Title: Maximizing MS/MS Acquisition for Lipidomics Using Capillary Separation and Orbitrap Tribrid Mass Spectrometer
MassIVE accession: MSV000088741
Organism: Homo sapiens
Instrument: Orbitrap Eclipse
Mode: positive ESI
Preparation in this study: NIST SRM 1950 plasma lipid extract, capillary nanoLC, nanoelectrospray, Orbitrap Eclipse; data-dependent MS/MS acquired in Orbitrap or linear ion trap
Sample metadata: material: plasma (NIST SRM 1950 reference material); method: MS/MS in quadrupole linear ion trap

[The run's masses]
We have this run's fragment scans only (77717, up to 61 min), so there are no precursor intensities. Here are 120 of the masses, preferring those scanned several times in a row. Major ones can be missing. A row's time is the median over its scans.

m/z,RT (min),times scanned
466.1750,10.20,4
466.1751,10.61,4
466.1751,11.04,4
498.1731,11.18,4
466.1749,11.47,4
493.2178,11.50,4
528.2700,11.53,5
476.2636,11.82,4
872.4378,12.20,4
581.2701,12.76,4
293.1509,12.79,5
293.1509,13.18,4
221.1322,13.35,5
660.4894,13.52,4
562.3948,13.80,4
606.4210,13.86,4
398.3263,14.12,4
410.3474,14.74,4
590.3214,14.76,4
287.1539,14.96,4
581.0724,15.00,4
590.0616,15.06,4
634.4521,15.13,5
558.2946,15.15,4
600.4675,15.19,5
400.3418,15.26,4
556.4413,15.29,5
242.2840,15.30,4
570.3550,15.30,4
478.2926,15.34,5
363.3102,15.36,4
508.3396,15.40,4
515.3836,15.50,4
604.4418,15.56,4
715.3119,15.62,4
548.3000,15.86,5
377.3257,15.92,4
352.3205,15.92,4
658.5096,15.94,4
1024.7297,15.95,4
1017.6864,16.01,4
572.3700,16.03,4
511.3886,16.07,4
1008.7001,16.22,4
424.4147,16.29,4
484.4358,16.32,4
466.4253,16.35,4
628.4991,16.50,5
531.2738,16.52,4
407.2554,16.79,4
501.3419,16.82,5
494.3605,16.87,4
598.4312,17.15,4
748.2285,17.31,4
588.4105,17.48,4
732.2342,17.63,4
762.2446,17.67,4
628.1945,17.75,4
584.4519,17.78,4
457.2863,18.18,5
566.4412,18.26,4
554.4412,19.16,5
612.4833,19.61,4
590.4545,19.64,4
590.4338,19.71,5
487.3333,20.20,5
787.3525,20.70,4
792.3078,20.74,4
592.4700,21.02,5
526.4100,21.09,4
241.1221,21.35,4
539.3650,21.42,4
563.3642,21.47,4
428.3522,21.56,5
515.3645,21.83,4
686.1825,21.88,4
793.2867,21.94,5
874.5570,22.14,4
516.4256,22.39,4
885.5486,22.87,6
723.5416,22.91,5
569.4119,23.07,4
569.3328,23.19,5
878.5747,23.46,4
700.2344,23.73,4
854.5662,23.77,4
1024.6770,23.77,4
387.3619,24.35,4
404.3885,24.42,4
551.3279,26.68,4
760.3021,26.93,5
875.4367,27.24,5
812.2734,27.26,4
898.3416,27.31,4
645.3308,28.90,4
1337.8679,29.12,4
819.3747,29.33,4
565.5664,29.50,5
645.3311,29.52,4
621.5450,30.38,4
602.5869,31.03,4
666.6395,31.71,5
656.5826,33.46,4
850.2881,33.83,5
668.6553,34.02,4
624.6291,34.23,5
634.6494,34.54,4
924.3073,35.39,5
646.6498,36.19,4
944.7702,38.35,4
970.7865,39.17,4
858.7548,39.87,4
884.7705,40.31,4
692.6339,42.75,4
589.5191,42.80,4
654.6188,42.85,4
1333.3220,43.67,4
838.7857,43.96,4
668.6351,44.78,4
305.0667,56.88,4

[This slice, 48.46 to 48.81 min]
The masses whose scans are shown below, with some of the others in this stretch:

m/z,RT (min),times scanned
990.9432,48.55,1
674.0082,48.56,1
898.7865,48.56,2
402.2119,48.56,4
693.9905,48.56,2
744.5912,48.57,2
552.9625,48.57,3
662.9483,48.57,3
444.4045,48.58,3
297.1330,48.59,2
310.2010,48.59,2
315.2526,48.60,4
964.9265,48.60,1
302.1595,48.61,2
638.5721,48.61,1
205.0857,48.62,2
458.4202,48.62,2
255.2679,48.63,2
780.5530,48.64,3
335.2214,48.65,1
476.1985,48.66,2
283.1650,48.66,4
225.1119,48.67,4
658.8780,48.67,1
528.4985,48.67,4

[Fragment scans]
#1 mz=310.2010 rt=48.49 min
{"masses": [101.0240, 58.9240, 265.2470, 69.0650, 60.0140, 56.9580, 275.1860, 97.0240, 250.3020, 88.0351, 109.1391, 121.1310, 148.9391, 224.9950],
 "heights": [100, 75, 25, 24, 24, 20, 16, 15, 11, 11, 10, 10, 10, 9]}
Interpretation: Tentative composition C17H28NO4+. Some main peaks are unassigned, so the spectrum may be mixed.

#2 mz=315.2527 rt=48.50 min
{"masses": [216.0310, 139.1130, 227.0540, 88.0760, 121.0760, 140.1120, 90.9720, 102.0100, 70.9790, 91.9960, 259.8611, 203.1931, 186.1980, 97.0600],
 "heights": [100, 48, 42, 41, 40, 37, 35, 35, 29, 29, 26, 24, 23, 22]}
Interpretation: Tentative composition C18H35O4+. This scan alone may not settle the call. Some main peaks are unassigned, so the spectrum may be mixed.

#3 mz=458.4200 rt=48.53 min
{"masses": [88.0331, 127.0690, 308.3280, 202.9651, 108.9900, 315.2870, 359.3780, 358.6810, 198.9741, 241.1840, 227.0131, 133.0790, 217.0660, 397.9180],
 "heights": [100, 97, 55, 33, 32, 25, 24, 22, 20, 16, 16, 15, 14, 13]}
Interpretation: Tentative composition C27H56NO4+. Some main peaks are unassigned, so the spectrum may be mixed.

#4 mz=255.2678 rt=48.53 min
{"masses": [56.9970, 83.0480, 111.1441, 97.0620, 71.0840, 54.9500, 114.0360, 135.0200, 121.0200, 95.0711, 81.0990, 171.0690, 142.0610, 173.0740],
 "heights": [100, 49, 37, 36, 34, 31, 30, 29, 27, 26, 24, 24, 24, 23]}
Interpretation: No confident match or formula.

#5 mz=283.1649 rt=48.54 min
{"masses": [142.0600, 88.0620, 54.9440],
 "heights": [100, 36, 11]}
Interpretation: Tentative composition C14H23N2O4+. This scan alone may not settle the call. Some main peaks are unassigned, so the spectrum may be mixed.

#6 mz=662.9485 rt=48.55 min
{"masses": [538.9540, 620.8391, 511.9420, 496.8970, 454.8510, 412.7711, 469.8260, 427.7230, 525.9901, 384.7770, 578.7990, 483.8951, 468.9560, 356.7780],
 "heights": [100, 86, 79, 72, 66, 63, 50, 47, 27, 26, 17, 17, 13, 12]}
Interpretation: Reads as inorganic or metal-containing ion. Estimated probability 0.65.

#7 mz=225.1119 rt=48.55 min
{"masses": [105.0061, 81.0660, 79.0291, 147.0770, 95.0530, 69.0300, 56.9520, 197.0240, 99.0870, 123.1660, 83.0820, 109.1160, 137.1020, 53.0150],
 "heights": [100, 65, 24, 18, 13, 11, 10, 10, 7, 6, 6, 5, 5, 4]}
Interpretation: The ion is C12H17O4+. This scan alone may not settle the call.

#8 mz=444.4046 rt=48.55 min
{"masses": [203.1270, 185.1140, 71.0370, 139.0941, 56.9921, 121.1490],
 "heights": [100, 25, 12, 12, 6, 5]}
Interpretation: Ion C26H54NO4+, likely [M+NH4]+ of C26H50O4; structure open. Estimated probability 0.89. Class: Fatty Acyls. This scan alone may not settle the call.
Peak formulas, by exact mass: m/z 203.1270 C10H19O4+
Ranked candidates for C26H50O4 [M+NH4]+: bis (2ethylhexyl) sebacate, CCCCC(CC)COC(=O)CCCCCCCCC(=O)OCC(CC)CCCC (0.20); Dioctyl sebacate, CCCCCCCCOC(=O)CCCCCCCCC(=O)OCCCCCCCC (0.08); something else (0.72)

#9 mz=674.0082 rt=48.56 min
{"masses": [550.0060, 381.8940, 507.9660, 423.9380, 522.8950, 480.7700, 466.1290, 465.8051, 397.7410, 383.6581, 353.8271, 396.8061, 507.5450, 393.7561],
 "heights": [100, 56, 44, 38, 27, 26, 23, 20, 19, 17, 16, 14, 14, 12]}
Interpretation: Reads as inorganic or metal-containing ion. Estimated probability 0.65.

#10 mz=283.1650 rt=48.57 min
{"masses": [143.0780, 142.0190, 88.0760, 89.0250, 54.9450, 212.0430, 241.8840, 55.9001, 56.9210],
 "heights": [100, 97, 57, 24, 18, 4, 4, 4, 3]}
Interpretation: Tentative composition C14H23N2O4+. This scan alone may not settle the call. Some main peaks are unassigned, so the spectrum may be mixed.

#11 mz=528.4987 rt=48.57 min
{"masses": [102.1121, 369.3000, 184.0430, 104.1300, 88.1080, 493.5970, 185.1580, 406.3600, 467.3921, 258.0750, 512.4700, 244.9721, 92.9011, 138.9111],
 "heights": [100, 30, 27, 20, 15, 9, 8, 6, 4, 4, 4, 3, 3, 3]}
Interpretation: Tentative composition C32H66NO4+. Some main peaks are unassigned, so the spectrum may be mixed.

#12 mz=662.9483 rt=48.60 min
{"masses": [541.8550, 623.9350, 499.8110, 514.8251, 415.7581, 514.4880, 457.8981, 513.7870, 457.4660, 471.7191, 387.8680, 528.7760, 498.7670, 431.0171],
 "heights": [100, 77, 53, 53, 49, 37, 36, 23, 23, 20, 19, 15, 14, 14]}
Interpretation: Reads as inorganic or metal-containing ion. This scan alone may not settle the call. Estimated probability 0.78.

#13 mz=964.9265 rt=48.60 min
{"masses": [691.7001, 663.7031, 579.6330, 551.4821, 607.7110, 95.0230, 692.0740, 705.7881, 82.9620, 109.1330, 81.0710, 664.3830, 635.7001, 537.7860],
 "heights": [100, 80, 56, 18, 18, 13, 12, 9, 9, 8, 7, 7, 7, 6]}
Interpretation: Tentative composition C61H122NO6+.

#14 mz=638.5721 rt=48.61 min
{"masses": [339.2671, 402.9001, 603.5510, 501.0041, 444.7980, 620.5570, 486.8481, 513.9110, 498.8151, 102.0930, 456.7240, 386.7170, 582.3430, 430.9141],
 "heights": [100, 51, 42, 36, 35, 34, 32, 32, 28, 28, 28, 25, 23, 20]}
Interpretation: Tentative composition C39H76NO5+. Some main peaks are unassigned, so the spectrum may be mixed.

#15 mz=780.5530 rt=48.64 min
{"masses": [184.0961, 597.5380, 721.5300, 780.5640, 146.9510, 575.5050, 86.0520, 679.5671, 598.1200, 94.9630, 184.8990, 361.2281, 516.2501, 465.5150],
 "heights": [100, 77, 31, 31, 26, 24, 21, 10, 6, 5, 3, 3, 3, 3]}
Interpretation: Likely the lipid PC 34:2 (C42H80NO8P, [M+Na]+). This ion alone may not settle the call. Estimated probability 0.81.
Peak formulas, by exact mass: m/z 184.0961 C9H14NO3+; m/z 575.5050 C40H65NO+•

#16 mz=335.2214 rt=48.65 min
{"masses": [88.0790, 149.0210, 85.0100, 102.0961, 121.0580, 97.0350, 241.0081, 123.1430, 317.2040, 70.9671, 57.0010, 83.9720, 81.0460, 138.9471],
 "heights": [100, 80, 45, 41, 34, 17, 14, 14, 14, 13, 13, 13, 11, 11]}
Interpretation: Tentative composition C20H31O4+.

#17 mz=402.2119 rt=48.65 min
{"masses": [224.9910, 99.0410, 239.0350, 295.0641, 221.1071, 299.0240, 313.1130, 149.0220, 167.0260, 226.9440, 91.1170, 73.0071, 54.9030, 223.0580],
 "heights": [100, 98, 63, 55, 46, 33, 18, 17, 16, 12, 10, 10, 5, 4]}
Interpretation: Reads as siloxane background ion. This scan alone may not settle the call. Estimated probability 0.93.

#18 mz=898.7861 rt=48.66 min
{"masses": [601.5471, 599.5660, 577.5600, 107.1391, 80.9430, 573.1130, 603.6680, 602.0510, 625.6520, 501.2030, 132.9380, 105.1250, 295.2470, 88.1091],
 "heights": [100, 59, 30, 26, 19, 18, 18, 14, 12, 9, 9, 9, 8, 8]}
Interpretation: Tentative composition C57H104NO6+.

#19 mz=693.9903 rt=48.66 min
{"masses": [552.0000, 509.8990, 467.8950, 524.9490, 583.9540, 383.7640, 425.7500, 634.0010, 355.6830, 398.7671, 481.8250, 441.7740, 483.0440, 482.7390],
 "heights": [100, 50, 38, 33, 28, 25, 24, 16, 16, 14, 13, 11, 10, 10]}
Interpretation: Reads as inorganic or metal-containing ion. Estimated probability 0.65.

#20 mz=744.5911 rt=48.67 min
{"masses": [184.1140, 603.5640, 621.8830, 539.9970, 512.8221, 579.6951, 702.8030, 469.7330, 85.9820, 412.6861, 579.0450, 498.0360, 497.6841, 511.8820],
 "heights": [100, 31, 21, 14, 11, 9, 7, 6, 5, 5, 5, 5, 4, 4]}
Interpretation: Tentative composition C42H83NO7P+. Some main peaks are unassigned, so the spectrum may be mixed.

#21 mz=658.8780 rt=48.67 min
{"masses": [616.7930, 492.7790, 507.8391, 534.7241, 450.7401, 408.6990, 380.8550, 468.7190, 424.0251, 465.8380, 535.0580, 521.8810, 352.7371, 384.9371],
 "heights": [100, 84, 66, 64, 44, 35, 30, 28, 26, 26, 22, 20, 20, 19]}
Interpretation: Reads as inorganic or metal-containing ion. Estimated probability 0.65.

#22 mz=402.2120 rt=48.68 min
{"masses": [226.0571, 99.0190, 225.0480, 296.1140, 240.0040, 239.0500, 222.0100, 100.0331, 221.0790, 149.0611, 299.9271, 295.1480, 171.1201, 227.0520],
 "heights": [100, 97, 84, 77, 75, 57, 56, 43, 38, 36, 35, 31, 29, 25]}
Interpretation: Tentative composition C19H32NO8+. Some main peaks are unassigned, so the spectrum may be mixed.

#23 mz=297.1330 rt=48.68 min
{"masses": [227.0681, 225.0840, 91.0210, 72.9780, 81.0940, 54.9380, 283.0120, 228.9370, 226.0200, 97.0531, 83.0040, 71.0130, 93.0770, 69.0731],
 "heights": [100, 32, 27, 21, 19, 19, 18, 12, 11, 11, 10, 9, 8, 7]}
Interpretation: Tentative composition C15H21O6+. This ion alone may not settle the call. Some main peaks are unassigned, so the spectrum may be mixed.

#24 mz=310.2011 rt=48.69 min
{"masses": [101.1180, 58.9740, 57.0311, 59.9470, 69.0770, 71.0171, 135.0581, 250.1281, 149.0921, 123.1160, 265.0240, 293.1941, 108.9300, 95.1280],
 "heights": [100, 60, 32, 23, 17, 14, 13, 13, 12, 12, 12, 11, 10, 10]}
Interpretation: Tentative composition C17H28NO4+. Some main peaks are unassigned, so the spectrum may be mixed.

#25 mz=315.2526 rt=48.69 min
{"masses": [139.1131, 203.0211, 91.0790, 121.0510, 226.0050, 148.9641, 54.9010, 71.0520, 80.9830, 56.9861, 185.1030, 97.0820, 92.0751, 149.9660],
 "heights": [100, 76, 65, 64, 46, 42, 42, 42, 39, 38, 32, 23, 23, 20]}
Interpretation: Tentative composition C18H35O4+. This scan alone may not settle the call. Some main peaks are unassigned, so the spectrum may be mixed.

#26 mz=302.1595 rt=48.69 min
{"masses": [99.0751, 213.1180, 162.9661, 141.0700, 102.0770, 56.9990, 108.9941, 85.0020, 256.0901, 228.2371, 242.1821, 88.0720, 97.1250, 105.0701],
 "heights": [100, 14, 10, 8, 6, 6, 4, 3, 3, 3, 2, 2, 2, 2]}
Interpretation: The ion is C14H24NO6+. This scan alone may not settle the call. Some main peaks are unassigned, so the spectrum may be mixed.

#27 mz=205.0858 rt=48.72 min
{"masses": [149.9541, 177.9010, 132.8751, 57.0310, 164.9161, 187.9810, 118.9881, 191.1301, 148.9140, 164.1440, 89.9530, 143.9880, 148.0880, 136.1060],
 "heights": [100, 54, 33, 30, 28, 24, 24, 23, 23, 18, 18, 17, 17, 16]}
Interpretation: Tentative composition C12H13O3+. Some main peaks are unassigned, so the spectrum may be mixed.

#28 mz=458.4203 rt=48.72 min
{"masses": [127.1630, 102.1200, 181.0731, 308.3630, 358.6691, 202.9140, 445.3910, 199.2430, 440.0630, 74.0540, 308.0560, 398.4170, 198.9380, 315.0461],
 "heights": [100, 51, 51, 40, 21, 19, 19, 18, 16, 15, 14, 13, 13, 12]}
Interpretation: Tentative composition C27H56NO4+. This scan alone may not settle the call. Some main peaks are unassigned, so the spectrum may be mixed.

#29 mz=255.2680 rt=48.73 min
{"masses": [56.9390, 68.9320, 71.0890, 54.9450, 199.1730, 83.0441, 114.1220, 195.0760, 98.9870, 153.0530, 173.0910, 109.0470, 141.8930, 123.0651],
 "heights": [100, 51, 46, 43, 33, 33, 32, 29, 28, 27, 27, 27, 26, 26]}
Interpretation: Unknown.

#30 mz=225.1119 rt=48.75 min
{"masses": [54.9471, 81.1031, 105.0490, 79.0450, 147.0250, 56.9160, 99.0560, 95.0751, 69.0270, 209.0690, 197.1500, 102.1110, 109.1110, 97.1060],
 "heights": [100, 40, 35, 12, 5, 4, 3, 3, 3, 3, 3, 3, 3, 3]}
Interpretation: The ion is C12H17O4+. This scan alone may not settle the call. Some main peaks are unassigned, so the spectrum may be mixed.

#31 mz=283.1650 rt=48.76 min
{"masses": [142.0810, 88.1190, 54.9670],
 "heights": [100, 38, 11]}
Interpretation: Tentative composition C14H23N2O4+. This scan alone may not settle the call. Some main peaks are unassigned, so the spectrum may be mixed.

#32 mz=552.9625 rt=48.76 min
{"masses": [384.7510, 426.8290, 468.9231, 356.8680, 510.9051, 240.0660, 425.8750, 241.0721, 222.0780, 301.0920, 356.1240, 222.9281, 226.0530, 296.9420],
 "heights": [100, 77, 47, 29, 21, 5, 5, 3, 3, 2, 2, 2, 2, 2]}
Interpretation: Reads as inorganic or metal-containing ion. Estimated probability 0.65.

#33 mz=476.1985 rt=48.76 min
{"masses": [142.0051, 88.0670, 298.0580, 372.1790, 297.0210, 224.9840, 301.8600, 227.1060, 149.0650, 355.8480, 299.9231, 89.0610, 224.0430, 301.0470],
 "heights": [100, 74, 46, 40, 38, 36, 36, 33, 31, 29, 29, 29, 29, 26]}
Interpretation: Not annotated.

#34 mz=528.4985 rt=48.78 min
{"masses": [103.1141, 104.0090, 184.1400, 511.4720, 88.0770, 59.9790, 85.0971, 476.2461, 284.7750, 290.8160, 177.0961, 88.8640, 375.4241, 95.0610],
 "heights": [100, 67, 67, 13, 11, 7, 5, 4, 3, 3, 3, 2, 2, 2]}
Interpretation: Tentative composition C32H66NO4+. Some main peaks are unassigned, so the spectrum may be mixed.

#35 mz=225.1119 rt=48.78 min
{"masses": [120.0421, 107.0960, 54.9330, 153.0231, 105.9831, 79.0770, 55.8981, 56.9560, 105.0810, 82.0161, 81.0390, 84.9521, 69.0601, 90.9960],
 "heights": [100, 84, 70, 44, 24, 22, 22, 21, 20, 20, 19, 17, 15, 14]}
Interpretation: The ion is C12H17O4+. This scan alone may not settle the call. Some main peaks are unassigned, so the spectrum may be mixed.

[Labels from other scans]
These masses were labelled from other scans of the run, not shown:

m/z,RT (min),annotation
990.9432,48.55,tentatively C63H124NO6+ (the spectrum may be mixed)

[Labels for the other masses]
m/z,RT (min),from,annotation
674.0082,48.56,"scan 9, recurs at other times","probably an inorganic or metal-containing ion (perhaps background, or a peak's tail)"
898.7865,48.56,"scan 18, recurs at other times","tentatively C57H104NO6+ (perhaps background, or a peak's tail)"
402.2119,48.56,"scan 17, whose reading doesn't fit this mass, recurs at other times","unassigned (perhaps background, or a peak's tail)"
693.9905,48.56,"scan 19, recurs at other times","probably an inorganic or metal-containing ion (perhaps background, or a peak's tail)"
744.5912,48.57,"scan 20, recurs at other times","tentatively C42H83NO7P+ (the spectrum may be mixed) (perhaps background, or a peak's tail)"
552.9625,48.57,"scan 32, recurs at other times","probably an inorganic or metal-containing ion (perhaps background, or a peak's tail)"
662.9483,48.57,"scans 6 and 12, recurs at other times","probably an inorganic or metal-containing ion (perhaps background, or a peak's tail)"
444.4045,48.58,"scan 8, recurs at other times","probably C26H50O4 [M+NH4]+ (perhaps background, or a peak's tail)"
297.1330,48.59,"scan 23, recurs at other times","tentatively C15H21O6+ (the spectrum may be mixed) (perhaps background, or a peak's tail)"
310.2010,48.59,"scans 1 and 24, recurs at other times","tentatively C17H28NO4+ (the spectrum may be mixed) (perhaps background, or a peak's tail)"
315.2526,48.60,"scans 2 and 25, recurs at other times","tentatively C18H35O4+ (the spectrum may be mixed) (perhaps background, or a peak's tail)"
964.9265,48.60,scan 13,tentatively C61H122NO6+
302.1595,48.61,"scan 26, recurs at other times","probably C14H24NO6+ (the spectrum may be mixed) (perhaps background, or a peak's tail)"
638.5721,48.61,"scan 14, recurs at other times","tentatively C39H76NO5+ (the spectrum may be mixed) (perhaps background, or a peak's tail)"
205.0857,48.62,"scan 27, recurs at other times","tentatively C12H13O3+ (the spectrum may be mixed) (perhaps background, or a peak's tail)"
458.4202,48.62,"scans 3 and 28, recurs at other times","tentatively C27H56NO4+ (the spectrum may be mixed) (perhaps background, or a peak's tail)"
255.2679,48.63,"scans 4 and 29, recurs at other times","unassigned (perhaps background, or a peak's tail)"
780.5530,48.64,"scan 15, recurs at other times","likely PC 34:2, C42H80NO8P [M+Na]+ (perhaps background, or a peak's tail)"
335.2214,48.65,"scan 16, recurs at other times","tentatively C20H31O4+ (perhaps background, or a peak's tail)"
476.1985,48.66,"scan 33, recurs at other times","unassigned (perhaps background, or a peak's tail)"
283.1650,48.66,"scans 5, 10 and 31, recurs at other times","tentatively C14H23N2O4+ (the spectrum may be mixed) (perhaps background, or a peak's tail)"
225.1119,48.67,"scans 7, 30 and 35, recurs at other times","probably C12H17O4+ (perhaps background, or a peak's tail)"
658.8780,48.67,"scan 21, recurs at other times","probably an inorganic or metal-containing ion (perhaps background, or a peak's tail)"
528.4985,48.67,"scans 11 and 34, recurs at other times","tentatively C32H66NO4+ (the spectrum may be mixed) (perhaps background, or a peak's tail)"